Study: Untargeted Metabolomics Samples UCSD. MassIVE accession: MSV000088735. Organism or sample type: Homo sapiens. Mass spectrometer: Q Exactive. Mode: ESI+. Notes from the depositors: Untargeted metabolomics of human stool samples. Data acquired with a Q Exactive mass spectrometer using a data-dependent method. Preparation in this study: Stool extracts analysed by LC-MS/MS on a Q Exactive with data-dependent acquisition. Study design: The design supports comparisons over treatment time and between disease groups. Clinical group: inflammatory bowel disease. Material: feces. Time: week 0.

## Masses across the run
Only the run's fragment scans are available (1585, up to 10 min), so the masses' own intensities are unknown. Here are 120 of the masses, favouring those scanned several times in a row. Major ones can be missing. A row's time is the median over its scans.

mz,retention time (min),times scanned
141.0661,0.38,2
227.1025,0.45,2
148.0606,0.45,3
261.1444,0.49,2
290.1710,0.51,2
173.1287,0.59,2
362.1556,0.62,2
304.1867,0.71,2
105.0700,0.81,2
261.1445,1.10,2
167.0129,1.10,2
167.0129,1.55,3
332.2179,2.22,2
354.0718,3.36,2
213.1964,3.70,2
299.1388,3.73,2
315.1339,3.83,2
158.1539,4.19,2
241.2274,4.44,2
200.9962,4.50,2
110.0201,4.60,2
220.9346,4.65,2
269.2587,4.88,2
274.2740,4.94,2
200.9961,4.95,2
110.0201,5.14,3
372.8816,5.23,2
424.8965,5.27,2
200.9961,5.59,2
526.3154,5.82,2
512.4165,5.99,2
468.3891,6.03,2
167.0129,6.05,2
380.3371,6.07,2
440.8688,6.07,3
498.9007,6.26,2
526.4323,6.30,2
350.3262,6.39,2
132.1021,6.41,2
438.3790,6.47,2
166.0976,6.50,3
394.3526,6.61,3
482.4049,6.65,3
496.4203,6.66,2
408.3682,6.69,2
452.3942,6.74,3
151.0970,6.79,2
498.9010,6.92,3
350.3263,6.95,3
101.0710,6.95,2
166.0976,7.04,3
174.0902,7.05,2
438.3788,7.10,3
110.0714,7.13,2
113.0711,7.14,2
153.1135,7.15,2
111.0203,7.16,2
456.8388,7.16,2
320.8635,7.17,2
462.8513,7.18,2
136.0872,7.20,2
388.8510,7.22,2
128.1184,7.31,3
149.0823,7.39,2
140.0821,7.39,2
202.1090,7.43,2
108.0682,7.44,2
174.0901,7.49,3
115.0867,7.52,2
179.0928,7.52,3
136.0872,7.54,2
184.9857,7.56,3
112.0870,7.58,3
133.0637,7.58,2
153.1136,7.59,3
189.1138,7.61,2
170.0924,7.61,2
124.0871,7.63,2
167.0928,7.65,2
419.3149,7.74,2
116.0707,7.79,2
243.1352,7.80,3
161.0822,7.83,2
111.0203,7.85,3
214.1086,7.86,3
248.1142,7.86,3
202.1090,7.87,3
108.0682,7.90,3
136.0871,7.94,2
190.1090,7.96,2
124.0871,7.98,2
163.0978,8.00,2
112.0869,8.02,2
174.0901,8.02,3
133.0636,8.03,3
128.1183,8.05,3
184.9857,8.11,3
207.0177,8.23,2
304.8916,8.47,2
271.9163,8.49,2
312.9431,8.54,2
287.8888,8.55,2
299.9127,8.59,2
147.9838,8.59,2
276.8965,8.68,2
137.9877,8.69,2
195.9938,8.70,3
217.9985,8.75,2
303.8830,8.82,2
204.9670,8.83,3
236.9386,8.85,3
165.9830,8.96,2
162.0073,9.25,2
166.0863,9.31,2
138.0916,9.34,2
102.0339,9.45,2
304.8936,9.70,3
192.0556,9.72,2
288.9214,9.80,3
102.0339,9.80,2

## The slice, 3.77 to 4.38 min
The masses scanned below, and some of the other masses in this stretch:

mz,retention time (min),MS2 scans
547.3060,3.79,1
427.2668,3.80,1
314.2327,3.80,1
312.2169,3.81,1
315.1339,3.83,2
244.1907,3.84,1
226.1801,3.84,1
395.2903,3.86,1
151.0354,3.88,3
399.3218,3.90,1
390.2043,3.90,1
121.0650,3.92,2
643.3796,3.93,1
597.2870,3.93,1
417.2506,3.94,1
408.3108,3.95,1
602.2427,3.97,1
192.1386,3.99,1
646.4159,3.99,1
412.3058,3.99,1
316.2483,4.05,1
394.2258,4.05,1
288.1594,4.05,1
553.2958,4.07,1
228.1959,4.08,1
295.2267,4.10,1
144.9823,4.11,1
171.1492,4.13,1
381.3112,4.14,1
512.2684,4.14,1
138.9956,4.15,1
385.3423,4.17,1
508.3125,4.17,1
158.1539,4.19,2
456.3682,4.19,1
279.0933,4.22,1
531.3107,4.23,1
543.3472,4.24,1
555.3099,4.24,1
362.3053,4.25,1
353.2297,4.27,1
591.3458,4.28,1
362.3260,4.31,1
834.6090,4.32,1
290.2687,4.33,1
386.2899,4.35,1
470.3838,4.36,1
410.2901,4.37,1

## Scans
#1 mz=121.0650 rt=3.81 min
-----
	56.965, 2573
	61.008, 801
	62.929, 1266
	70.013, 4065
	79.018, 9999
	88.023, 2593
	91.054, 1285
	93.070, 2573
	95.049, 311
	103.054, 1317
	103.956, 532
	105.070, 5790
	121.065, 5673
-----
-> The ion is C8H9O+.

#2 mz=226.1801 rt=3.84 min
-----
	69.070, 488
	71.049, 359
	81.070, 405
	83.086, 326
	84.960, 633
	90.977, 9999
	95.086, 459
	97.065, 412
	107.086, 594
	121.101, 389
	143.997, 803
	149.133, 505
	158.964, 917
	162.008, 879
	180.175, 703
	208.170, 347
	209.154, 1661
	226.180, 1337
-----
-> Best ion formula, uncertain: C13H24NO2+. Much of the strong signal is not assigned to this ion.

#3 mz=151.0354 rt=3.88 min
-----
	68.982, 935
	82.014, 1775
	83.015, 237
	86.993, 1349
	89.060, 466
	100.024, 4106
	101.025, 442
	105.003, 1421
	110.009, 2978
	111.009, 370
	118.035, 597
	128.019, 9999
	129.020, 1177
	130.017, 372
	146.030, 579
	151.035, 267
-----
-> Probably not a sample metabolite as such: magnesium adduct ion, MgC5H7N2O2+.

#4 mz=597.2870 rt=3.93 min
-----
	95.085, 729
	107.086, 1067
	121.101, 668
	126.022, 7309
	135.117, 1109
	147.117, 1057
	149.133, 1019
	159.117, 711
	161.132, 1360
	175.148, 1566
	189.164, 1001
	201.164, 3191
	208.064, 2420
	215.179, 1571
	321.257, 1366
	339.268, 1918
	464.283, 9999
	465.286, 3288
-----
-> The ion is C26H49N2O9S2+. Class: Steroids and steroid derivatives.
Peak formulas, by exact mass: m/z 95.085 C7H11+ | m/z 107.086 C8H11+ | m/z 121.101 C9H13+ | m/z 126.022 C2H8NO3S+ | m/z 135.117 C10H15+ | m/z 147.117 C11H15+ | m/z 149.133 C11H17+ | m/z 159.117 C12H15+ | m/z 161.132 C12H17+ | m/z 175.148 C13H19+ | m/z 189.164 C14H21+ | m/z 201.164 C15H21+ | m/z 208.064 C7H14NO4S+ | m/z 215.179 C16H23+ | m/z 339.268 C24H35O+

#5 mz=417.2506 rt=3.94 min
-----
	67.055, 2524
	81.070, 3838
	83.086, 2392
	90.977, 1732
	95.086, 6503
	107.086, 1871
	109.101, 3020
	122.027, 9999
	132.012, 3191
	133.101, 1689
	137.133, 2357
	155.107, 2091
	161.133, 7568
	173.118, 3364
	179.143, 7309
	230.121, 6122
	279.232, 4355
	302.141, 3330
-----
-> Best ion formula, uncertain: C22H33N4O4+. This spectrum alone may not be enough to confirm it.
Peak formulas, by exact mass: m/z 67.055 C5H7+ | m/z 81.070 C6H9+ | m/z 83.086 C6H11+ | m/z 95.086 C7H11+ | m/z 107.086 C8H11+ | m/z 109.101 C8H13+ | m/z 133.101 C10H13+ | m/z 137.133 C10H17+ | m/z 155.107 C9H15O2+ | m/z 161.133 C12H17+ | m/z 173.118 C9H17O3+ | m/z 179.143 C12H19O+ | m/z 279.232 C18H31O2+ | m/z 302.141 C20H18N2O+•

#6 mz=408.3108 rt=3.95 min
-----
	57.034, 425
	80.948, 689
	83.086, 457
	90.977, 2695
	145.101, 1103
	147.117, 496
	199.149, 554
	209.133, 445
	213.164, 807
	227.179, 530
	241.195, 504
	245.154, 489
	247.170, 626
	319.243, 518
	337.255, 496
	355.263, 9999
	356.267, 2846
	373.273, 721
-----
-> Tentatively 7alpha-hydroxy-3-oxo-5beta-cholan-24-oate, CC(CCC(=O)O)C1CCC2C3C(O)CC4CC(=O)CCC4(C)C3CCC12C or a related isomer (C24H38O4, [M+NH4]+). Class: Steroids and steroid derivatives.
Peak formulas, by exact mass: m/z 57.034 C3H5O+ | m/z 83.086 C6H11+ | m/z 145.101 C11H13+ | m/z 147.117 C11H15+ | m/z 199.149 C15H19+ | m/z 209.133 C16H17+ | m/z 213.164 C16H21+ | m/z 247.170 C16H23O2+ | m/z 319.243 C24H31+ | m/z 355.263 C24H35O2+ | m/z 373.273 C24H37O3+

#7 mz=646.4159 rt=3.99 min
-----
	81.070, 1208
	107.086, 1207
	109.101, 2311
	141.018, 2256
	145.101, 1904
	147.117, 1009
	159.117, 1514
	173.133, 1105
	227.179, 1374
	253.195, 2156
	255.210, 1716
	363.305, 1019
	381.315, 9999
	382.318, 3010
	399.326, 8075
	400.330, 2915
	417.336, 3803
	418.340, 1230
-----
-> C33H60NO11+; most likely C33H56O11 as [M+NH4]+. No structure assigned.

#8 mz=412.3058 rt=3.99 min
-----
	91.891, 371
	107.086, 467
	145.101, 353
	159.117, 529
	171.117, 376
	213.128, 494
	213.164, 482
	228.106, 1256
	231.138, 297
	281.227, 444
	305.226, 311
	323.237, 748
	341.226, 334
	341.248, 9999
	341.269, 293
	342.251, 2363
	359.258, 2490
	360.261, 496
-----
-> [M+NH4]+ of C23H38O5; best candidate, uncertain: Norcholic acid, CC(CC(=O)O)C1CCC2C3C(O)CC4CC(O)CCC4(C)C3CC(O)C12C. Class: Steroids and steroid derivatives.
Peak formulas, by exact mass: m/z 107.086 C8H11+ | m/z 159.117 C12H15+ | m/z 213.128 C15H17O+ | m/z 213.164 C16H21+ | m/z 281.227 C21H29+ | m/z 323.237 C23H31O+ | m/z 341.248 C23H33O2+ | m/z 359.258 C23H35O3+
Possible structures for C23H38O5 [M+NH4]+ (probability): Norcholic acid, CC(CC(=O)O)C1CCC2C3C(O)CC4CC(O)CCC4(C)C3CC(O)C12C (0.52) | CC(CCC(=O)O)C1CCC2C1C(O)CC1C2C(O)CC2CC(O)CCC21C (0.08) | CC(CCC(=O)O)C1CCC2C3C(O)CC4CC(O)CCC4C3CC(O)C12C (0.05) | Noravicholic acid, CC(CC(=O)O)C1C(O)CC2C3C(O)CC4CC(O)CCC4(C)C3CCC21C (0.04) | CC(CCC(=O)O)C1C(O)CC2C1CCC1C2C(O)CC2CC(O)CCC21C (0.04) | something else (0.27)

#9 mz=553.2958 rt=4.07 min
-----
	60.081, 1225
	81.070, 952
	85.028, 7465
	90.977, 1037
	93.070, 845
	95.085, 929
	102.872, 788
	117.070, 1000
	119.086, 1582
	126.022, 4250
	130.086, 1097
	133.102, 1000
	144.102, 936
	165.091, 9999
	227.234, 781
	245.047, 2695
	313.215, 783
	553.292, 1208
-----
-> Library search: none. No formula scored well. Small ions: 144.102 C7H14NO2+, 133.102 C10H13+, 130.086 C6H12NO2+, 119.086 C9H11+, 117.070 C9H9+, 95.085 C7H11+, 93.070 C7H9+, 85.028 C4H5O2+, 81.070 C6H9+, 60.081 C3H10N+.

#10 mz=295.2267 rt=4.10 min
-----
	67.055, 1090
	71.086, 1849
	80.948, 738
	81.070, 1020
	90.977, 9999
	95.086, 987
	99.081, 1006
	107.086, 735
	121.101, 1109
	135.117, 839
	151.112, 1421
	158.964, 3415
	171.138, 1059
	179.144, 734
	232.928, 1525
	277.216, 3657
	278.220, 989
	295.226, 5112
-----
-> C18H31O3+; most likely C18H30O3 as [M+H]+. No structure assigned.

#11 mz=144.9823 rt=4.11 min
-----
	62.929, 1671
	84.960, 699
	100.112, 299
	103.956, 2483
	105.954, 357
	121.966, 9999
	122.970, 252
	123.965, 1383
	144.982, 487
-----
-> Reads as inorganic or metal-containing ion.

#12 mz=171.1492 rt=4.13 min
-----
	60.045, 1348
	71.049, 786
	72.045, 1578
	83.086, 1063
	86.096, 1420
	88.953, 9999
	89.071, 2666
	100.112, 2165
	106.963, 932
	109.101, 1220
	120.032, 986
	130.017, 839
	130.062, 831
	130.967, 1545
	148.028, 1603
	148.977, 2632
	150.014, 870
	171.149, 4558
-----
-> Best ion formula, uncertain: C9H19N2O+.

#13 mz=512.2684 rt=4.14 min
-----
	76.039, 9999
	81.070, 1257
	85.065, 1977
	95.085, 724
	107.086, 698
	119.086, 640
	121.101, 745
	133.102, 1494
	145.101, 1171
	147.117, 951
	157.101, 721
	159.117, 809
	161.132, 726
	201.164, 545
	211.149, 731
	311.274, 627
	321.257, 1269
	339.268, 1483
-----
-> C26H42NO7S+; most likely C26H41NO7S as [M+H]+. No structure assigned. Class: Steroids and steroid derivatives.
Peak formulas, by exact mass: m/z 76.039 C2H6NO2+ | m/z 81.070 C6H9+ | m/z 85.065 C5H9O+ | m/z 95.085 C7H11+ | m/z 107.086 C8H11+ | m/z 119.086 C9H11+ | m/z 121.101 C9H13+ | m/z 133.102 C10H13+ | m/z 145.101 C11H13+ | m/z 147.117 C11H15+ | m/z 157.101 C12H13+ | m/z 159.117 C12H15+ | m/z 161.132 C12H17+ | m/z 201.164 C15H21+ | m/z 211.149 C16H19+ | m/z 311.274 C23H35+ | m/z 321.257 C24H33+ | m/z 339.268 C24H35O+
Possible structures (probability): CC(CCC(=O)NCC(=O)O)C1CCC2C3CC=C4CC(OS(=O)(=O)O)CCC4(C)C3CCC12C as [M+H]+ (0.27) | CC(CCC(=O)NCC(=O)O)C1CCC2C3C(O)CC4CC(OS(=O)(=O)O)CCC4(C)C3CCC12C as [M+H-H2O]+ (0.05) | something else (0.68)

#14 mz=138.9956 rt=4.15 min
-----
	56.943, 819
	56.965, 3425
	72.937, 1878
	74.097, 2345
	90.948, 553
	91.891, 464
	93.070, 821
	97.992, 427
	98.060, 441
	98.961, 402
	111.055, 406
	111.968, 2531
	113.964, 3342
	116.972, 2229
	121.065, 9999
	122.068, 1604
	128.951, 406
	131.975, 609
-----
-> Reads as inorganic or metal-containing ion.

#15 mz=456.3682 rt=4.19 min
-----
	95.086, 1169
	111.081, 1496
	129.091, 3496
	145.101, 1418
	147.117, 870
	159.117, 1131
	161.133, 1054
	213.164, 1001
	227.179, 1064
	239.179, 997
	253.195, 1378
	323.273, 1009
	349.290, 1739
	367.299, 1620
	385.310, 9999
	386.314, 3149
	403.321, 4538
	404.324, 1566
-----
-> Tentatively CC(O)C(O)CCC(C)C1CCC2C3C(O)CC4CC(O)CCC4(C)C3CC(O)C12C or a related isomer (C26H46O5, [M+NH4]+). Class: Steroids and steroid derivatives.
Peak formulas, by exact mass: m/z 95.086 C7H11+ | m/z 111.081 C7H11O+ | m/z 129.091 C7H13O2+ | m/z 145.101 C11H13+ | m/z 147.117 C11H15+ | m/z 159.117 C12H15+ | m/z 161.133 C12H17+ | m/z 213.164 C16H21+ | m/z 227.179 C17H23+ | m/z 239.179 C18H23+ | m/z 323.273 C24H35+ | m/z 367.299 C26H39O+ | m/z 385.310 C26H41O2+ | m/z 403.321 C26H43O3+
Possible structures for C26H46O5 [M+NH4]+ (probability): CC(O)C(O)CCC(C)C1CCC2C3C(O)CC4CC(O)CCC4(C)C3CC(O)C12C (0.22) | CC(CCC(O)CCO)C1CCC2C3C(O)CC4CC(O)CCC4(C)C3CC(O)C12C (0.13) | something else (0.65)

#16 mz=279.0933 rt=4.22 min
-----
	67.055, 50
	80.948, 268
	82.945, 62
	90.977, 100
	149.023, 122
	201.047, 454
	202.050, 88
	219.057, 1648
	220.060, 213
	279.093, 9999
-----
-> Best ion formula, uncertain: C18H16OP+.

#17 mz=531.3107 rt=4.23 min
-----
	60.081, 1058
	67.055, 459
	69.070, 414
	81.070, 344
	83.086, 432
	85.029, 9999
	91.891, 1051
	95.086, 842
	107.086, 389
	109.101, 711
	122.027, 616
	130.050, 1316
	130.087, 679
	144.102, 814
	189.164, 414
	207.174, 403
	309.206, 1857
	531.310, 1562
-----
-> Best ion formula, uncertain: C26H47N2O7S+. Another ion of the same compound would help confirm this.
Peak formulas, by exact mass: m/z 60.081 C3H10N+ | m/z 67.055 C5H7+ | m/z 69.070 C5H9+ | m/z 83.086 C6H11+ | m/z 85.029 C4H5O2+ | m/z 95.086 C7H11+ | m/z 109.101 C8H13+ | m/z 122.027 C3H8NO2S+ | m/z 130.050 C5H8NO3+ | m/z 130.087 C6H12NO2+ | m/z 144.102 C7H14NO2+ | m/z 189.164 C14H21+ | m/z 207.174 C14H23O+ | m/z 309.206 C18H29O4+ | m/z 531.310 precursor

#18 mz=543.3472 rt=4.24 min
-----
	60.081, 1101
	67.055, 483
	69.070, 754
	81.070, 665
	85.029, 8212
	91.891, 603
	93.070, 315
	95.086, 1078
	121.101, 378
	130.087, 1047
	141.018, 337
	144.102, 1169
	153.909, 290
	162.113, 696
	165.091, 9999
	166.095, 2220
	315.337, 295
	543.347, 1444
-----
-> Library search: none. Ranked ion formulas (unconfirmed): C28H51N2O6S+, score 0.14. Small ions: 162.113 C7H16NO3+, 144.102 C7H14NO2+, 130.087 C6H12NO2+, 95.086 C7H11+, 85.029 C4H5O2+, 81.070 C6H9+, 69.070 C5H9+, 60.081 C3H10N+.

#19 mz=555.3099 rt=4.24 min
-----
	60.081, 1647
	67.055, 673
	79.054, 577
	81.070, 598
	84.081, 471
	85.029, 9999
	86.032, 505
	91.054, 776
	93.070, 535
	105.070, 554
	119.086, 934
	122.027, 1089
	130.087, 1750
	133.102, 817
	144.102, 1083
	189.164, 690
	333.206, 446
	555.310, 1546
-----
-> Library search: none. Ranked ion formulas (unconfirmed): C28H47N2O7S+, score 0.61. If C28H47N2O7S+: fragment formulas: 333.206 C20H29O4+, 189.164 C14H21+, 144.102 C7H14NO2+, 133.102 C10H13+, 130.087 C6H12NO2+, 122.027 C3H8NO2S+, 119.086 C9H11+, 105.070 C8H9+, 93.070 C7H9+, 91.054 C7H7+, 85.029 C4H5O2+, 84.081 C5H10N+, 81.070 C6H9+, 79.054 C6H7+, 67.055 C5H7+, 60.081 C3H10N+.

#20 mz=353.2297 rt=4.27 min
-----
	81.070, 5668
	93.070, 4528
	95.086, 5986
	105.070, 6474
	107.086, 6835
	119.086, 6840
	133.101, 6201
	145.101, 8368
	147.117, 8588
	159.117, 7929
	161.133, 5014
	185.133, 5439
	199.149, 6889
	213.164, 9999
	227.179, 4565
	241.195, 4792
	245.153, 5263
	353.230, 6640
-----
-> Best ion formula, uncertain: C18H34NaO5+. This scan alone may not settle the call.
Peak formulas, by exact mass: m/z 81.070 C6H9+ | m/z 93.070 C7H9+ | m/z 95.086 C7H11+ | m/z 105.070 C8H9+ | m/z 107.086 C8H11+ | m/z 119.086 C9H11+ | m/z 133.101 C10H13+ | m/z 145.101 C11H13+ | m/z 147.117 C11H15+ | m/z 159.117 C12H15+ | m/z 161.133 C12H17+ | m/z 185.133 C14H17+ | m/z 199.149 C15H19+ | m/z 213.164 C16H21+ | m/z 227.179 C17H23+ | m/z 353.230 precursor

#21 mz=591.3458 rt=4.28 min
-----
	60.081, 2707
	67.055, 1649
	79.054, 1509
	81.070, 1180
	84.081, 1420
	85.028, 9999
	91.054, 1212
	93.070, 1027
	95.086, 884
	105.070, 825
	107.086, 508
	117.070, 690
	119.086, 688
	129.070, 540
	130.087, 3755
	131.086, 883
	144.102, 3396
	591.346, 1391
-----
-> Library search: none. Ranked ion formulas (unconfirmed): C32H51N2O6S+, score 0.50. If C32H51N2O6S+: fragments: 144.102 C7H14NO2+, 131.086 C10H11+, 130.087 C6H12NO2+, 129.070 C10H9+, 119.086 C9H11+, 117.070 C9H9+, 107.086 C8H11+, 105.070 C8H9+, 95.086 C7H11+, 93.070 C7H9+, 91.054 C7H7+, 85.028 C4H5O2+, 84.081 C5H10N+, 81.070 C6H9+, 79.054 C6H7+, 67.055 C5H7+, 60.081 C3H10N+.

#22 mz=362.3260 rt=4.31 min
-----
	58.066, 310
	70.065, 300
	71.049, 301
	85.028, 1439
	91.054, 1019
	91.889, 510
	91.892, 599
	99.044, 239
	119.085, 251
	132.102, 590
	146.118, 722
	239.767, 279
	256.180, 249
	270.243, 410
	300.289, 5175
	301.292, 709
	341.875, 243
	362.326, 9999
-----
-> Best ion formula, uncertain: C20H44NO4+.
Peak formulas, by exact mass: m/z 58.066 C3H8N+ | m/z 70.065 C4H8N+ | m/z 71.049 C4H7O+ | m/z 85.028 C4H5O2+ | m/z 91.054 C7H7+ | m/z 99.044 C5H7O2+ | m/z 119.085 C9H11+ | m/z 132.102 C6H14NO2+ | m/z 146.118 C7H16NO2+ | m/z 300.289 C18H38NO2+ | m/z 362.326 precursor
Possible structures for C20H43NO4 [M+H]+ (probability): CCCCCCCCCCCCN(CCOCCO)CCOCCO (0.15) | something else (0.85)

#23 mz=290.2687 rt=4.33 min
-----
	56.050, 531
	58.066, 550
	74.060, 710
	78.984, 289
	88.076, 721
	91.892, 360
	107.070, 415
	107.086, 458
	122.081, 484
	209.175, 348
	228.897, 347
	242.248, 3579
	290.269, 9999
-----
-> Tentatively N,N-bis(2-hydroxyethyl)dodecan-1-amine oxide, CCCCCCCCCCCC[N+]([O-])(CCO)CCO or a related isomer (C16H35NO3, [M+H]+). Class: Organonitrogen compounds.
Peak formulas, by exact mass: m/z 56.050 C3H6N+ | m/z 58.066 C3H8N+ | m/z 74.060 C3H8NO+ | m/z 88.076 C4H10NO+ | m/z 107.070 C4H11O3+ | m/z 107.086 C8H11+ | m/z 122.081 C4H12NO3+ | m/z 242.248 C15H32NO+ | m/z 290.269 precursor

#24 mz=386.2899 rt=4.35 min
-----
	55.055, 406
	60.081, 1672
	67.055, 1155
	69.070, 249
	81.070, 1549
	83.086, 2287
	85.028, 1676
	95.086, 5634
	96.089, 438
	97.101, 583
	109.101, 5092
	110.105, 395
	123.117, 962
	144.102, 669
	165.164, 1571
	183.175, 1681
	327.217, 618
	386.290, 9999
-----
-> C21H40NO5+; most likely C21H39NO5 as [M+H]+. No structure assigned.
Peak formulas, by exact mass: m/z 55.055 C4H7+ | m/z 60.081 C3H10N+ | m/z 67.055 C5H7+ | m/z 69.070 C5H9+ | m/z 81.070 C6H9+ | m/z 83.086 C6H11+ | m/z 85.028 C4H5O2+ | m/z 95.086 C7H11+ | m/z 97.101 C7H13+ | m/z 109.101 C8H13+ | m/z 123.117 C9H15+ | m/z 144.102 C7H14NO2+ | m/z 165.164 C12H21+ | m/z 183.175 C12H23O+ | m/z 327.217 C18H31O5+ | m/z 386.290 precursor

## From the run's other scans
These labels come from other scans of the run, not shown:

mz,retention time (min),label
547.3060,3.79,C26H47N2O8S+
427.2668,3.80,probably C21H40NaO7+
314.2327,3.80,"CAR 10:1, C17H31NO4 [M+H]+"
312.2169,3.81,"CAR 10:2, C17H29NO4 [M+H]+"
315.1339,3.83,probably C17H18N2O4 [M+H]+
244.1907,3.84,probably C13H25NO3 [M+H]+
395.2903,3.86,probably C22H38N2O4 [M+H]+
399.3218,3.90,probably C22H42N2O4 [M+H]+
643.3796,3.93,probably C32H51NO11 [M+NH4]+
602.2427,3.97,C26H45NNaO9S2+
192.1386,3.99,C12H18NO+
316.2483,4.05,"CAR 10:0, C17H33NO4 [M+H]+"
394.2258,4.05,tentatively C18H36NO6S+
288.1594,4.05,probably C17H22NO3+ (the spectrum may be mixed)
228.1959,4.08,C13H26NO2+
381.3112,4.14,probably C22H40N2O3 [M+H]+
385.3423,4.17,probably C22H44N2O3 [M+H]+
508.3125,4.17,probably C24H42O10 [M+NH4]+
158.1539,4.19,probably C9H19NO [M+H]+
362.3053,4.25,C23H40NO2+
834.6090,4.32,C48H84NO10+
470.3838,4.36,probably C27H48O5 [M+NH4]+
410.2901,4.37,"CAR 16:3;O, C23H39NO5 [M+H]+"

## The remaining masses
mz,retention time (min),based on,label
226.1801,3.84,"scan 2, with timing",probably [M+H-H2O]+ of the molecule that gives 244.1907 (C13H25NO3)
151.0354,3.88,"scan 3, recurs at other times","probably a magnesium adduct ion (perhaps background, or a peak's tail)"
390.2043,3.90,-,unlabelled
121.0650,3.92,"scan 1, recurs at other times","probably C8H9O+ (perhaps background, or a peak's tail)"
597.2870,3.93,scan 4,C26H49N2O9S2+
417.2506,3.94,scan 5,tentatively C22H33N4O4+
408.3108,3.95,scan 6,"tentatively 7alpha-hydroxy-3-oxo-5beta-cholan-24-oate or an isomer, C24H38O4 [M+NH4]+"
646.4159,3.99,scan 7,probably C33H56O11 [M+NH4]+
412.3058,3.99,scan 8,"tentatively Norcholic acid, C23H38O5 [M+NH4]+"
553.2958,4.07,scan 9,unlabelled
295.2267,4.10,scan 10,probably C18H30O3 [M+H]+
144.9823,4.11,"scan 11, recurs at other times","probably an inorganic or metal-containing ion (perhaps background, or a peak's tail)"
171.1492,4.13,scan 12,tentatively C9H19N2O+
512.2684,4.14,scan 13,probably C26H41NO7S [M+H]+
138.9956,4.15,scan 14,probably an inorganic or metal-containing ion
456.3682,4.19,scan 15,"tentatively CC(O)C(O)CCC(C)C1CCC2C3C(O)CC4CC(O)CCC4(C)C3CC(O)C12C or an isomer, C26H46O5 [M+NH4]+"
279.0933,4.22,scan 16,tentatively C18H16OP+
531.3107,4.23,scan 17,tentatively C26H47N2O7S+
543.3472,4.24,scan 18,unlabelled
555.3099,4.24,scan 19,unlabelled
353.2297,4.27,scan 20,tentatively C18H34NaO5+
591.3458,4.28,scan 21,unlabelled
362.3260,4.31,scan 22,tentatively C20H44NO4+
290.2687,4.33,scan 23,"tentatively N,N-bis(2-hydroxyethyl)dodecan-1-amine oxide or an isomer, C16H35NO3 [M+H]+, usually a lab contaminant"
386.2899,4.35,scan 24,probably C21H39NO5 [M+H]+

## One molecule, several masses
- At 3.84 min, 2 masses probably come from one molecule, C13H25NO3: 244.1907 [M+H]+ and 226.1801 [M+H-H2O]+.